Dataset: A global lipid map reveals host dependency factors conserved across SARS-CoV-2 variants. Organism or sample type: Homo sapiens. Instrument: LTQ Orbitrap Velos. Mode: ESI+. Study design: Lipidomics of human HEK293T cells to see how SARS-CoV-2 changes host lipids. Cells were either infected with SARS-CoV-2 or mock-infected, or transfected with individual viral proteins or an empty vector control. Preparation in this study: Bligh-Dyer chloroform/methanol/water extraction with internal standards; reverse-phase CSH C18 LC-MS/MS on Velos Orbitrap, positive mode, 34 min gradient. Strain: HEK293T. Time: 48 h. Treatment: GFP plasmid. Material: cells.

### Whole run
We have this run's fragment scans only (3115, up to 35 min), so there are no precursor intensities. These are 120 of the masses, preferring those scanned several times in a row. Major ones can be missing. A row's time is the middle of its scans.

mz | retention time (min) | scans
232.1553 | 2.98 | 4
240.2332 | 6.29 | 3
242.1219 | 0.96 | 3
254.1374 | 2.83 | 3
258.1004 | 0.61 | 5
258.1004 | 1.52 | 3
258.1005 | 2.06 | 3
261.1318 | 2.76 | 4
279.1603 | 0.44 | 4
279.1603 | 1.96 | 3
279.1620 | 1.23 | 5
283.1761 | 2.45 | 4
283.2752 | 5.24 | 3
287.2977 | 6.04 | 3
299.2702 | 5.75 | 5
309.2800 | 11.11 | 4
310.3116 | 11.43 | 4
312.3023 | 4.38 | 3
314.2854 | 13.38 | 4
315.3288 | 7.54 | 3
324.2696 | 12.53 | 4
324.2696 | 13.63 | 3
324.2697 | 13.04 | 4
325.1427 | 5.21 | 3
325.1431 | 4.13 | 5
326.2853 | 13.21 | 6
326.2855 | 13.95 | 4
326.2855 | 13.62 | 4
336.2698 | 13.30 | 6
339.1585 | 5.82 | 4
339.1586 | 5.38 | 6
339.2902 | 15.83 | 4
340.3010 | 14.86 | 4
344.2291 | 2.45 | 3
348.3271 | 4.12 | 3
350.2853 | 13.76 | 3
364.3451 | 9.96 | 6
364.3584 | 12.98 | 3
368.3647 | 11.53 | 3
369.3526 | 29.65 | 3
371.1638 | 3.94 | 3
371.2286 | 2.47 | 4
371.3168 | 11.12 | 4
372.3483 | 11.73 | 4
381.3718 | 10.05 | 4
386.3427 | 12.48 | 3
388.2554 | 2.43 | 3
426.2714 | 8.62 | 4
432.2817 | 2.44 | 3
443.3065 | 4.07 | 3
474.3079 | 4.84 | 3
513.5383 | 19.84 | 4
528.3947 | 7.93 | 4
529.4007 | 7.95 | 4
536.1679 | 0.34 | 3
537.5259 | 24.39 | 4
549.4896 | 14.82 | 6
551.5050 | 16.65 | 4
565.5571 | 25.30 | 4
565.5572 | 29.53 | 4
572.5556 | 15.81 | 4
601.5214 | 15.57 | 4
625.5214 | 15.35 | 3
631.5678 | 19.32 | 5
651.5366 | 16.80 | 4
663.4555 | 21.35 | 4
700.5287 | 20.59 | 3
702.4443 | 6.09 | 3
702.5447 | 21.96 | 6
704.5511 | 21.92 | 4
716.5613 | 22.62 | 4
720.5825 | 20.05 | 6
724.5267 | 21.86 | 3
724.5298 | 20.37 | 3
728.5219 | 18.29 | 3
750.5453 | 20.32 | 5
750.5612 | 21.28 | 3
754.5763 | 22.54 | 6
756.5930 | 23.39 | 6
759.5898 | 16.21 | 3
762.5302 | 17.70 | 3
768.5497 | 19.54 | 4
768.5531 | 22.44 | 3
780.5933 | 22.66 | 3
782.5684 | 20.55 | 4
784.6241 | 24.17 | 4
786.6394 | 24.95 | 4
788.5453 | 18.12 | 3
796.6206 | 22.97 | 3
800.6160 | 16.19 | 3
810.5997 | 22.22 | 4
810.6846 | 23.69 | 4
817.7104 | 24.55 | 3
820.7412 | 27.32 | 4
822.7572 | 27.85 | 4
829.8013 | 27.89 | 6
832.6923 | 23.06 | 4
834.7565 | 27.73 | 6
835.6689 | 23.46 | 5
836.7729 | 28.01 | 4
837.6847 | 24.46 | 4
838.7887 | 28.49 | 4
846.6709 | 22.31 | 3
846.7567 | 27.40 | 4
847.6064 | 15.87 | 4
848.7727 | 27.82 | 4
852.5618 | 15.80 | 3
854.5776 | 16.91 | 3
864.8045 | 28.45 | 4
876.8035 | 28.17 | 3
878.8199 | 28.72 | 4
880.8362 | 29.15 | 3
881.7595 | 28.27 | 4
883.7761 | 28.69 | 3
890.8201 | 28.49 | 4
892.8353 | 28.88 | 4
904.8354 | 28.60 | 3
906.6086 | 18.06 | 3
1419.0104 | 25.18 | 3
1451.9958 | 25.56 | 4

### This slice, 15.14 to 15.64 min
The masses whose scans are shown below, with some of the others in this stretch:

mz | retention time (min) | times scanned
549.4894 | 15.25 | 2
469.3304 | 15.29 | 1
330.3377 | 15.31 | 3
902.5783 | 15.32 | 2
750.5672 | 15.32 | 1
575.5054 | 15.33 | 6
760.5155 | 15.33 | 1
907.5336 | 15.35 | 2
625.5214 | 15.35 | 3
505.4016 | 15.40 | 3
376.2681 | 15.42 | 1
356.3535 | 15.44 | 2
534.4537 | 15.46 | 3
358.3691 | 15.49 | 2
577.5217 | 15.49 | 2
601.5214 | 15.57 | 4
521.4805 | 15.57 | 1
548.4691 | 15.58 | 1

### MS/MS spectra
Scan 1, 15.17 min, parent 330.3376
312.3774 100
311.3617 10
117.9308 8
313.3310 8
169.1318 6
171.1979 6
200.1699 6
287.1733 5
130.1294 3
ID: Composition C20H44NO2+; not identified further. Much of the strong signal is not assigned to this ion.

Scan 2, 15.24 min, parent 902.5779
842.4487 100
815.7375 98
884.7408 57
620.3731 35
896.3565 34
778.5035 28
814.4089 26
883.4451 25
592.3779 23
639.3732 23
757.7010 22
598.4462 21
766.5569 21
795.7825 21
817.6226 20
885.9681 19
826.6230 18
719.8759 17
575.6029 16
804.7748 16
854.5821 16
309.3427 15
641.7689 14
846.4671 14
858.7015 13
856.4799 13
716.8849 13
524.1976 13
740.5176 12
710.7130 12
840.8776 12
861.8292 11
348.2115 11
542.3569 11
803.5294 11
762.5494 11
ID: Best ion formula, uncertain: C47H85NO13P+. Much of the strong signal is not assigned to this ion.

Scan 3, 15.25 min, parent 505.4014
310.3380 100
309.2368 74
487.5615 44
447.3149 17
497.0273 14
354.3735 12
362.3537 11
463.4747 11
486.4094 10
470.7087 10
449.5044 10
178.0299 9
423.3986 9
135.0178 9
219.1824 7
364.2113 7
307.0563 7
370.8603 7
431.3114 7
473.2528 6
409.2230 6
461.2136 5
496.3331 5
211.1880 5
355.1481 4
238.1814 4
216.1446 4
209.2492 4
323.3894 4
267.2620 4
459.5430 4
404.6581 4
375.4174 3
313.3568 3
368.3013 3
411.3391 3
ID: Best ion formula, uncertain: C30H53N2O4+. A better scan would help confirm this. Much of the strong signal is not assigned to this ion.

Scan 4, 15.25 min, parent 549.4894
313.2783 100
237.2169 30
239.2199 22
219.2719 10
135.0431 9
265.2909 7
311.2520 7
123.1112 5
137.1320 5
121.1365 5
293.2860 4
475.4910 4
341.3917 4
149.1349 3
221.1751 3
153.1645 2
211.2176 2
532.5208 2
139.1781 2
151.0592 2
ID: Best ion formula, uncertain: C35H65O4+. Much of the strong signal is not assigned to this ion.

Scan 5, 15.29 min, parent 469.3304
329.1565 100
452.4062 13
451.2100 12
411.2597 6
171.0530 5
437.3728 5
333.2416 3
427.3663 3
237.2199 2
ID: Best ion formula, uncertain: C28H46NaO4+. A better scan would help confirm this. Much of the strong signal is not assigned to this ion.

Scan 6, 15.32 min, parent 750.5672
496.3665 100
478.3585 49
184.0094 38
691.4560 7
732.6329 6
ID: Best ion formula, uncertain: C40H81NO9P+. A better scan would help confirm this. Much of the strong signal is not assigned to this ion.

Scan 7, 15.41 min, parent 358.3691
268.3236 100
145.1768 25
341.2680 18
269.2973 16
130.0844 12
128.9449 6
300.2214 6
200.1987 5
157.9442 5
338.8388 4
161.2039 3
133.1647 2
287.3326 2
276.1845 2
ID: Best ion formula, uncertain: C22H48NO2+.

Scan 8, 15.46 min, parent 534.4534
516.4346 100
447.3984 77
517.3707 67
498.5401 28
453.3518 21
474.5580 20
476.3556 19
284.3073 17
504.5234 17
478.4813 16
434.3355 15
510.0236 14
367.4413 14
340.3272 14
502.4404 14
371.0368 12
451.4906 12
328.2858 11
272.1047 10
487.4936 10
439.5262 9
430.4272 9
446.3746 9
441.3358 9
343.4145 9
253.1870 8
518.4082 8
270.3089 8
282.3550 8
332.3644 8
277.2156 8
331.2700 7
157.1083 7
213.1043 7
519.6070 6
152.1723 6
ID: Best ion formula, uncertain: C33H60NO4+. Much of the strong signal is not assigned to this ion.

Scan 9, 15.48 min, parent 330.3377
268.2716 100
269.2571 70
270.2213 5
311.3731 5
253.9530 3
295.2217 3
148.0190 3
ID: Composition C20H44NO2+; not identified further. A better scan would help confirm this. Much of the strong signal is not assigned to this ion.

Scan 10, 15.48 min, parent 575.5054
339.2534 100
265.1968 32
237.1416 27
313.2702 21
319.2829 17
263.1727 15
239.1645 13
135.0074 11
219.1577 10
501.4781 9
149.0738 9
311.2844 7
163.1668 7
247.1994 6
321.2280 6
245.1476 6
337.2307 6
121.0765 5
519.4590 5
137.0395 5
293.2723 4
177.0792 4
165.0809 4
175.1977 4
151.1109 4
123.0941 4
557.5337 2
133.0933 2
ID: Best ion formula, uncertain: C37H67O4+.
Peaks:
- 339.2534: C20H35O4+
- 265.1968: C20H25+
- 239.1645: C14H23O3+

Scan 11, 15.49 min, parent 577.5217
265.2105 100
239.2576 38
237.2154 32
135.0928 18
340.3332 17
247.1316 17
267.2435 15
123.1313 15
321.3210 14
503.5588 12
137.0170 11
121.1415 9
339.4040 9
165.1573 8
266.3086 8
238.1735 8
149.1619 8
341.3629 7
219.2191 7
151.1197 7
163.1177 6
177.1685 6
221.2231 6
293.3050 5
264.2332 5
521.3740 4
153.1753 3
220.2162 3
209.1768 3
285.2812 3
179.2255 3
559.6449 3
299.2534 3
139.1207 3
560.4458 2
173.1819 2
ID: Composition C37H69O4+; not identified further. A better scan would help confirm this. Much of the strong signal is not assigned to this ion.

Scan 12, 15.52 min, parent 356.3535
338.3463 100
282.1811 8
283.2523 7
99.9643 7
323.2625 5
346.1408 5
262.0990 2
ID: Best ion formula, uncertain: C22H46NO2+.

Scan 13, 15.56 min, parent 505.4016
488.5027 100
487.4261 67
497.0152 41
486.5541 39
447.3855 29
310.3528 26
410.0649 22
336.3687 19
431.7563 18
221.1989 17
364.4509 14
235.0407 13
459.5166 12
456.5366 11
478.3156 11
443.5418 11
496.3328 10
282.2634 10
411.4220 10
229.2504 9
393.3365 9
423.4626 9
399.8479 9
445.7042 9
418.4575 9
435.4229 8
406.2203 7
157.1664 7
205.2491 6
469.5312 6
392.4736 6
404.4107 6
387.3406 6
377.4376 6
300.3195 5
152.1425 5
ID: Best ion formula, uncertain: C30H53N2O4+. A better scan would help confirm this. Much of the strong signal is not assigned to this ion.

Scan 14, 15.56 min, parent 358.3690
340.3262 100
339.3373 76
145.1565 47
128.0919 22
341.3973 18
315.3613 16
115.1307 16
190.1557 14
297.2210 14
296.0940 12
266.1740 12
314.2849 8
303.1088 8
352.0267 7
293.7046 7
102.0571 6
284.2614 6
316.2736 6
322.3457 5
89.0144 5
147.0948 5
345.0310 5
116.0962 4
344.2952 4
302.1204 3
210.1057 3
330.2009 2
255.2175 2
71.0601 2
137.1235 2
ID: Best ion formula, uncertain: C22H48NO2+. Much of the strong signal is not assigned to this ion.

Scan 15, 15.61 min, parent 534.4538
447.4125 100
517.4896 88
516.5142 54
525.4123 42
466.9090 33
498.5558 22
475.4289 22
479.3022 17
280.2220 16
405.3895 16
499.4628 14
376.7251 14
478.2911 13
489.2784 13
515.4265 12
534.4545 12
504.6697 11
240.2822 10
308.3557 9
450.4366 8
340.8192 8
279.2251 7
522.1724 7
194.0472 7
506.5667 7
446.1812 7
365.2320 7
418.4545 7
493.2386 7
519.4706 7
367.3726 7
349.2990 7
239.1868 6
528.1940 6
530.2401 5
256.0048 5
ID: Best ion formula, uncertain: C33H60NO4+. A better scan would help confirm this. Much of the strong signal is not assigned to this ion.

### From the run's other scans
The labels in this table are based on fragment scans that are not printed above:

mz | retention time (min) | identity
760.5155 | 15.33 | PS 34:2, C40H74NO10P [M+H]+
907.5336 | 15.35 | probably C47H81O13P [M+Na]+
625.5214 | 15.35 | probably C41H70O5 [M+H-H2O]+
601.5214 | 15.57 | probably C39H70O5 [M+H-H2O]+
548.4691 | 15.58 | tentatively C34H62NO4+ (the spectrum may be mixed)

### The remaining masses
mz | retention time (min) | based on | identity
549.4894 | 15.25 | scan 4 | tentatively C35H65O4+ (the spectrum may be mixed)
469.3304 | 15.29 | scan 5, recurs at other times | tentatively C28H46NaO4+ (the spectrum may be mixed) (perhaps background, or a peak's tail)
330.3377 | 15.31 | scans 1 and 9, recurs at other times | probably C20H44NO2+ (the spectrum may be mixed) (perhaps background, or a peak's tail)
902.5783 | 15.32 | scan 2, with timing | probably [M+NH4]+ of the molecule that gives 907.5336 (C47H81O13P)
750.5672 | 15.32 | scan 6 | tentatively C40H81NO9P+ (the spectrum may be mixed)
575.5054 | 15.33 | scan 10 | tentatively C37H67O4+
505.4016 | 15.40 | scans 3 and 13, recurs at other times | tentatively C30H53N2O4+ (the spectrum may be mixed) (perhaps background, or a peak's tail)
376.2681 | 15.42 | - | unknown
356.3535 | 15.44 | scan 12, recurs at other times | tentatively C22H46NO2+ (perhaps background, or a peak's tail)
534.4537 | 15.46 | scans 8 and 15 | tentatively C33H60NO4+ (the spectrum may be mixed)
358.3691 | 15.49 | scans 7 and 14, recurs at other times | tentatively C22H48NO2+ (perhaps background, or a peak's tail)
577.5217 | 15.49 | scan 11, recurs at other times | probably C37H69O4+ (the spectrum may be mixed) (perhaps background, or a peak's tail)
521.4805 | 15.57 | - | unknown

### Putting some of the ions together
- At 15.35 min, 2 masses probably come from one molecule, C47H81O13P: 907.5336 [M+Na]+ and 902.5783 [M+NH4]+.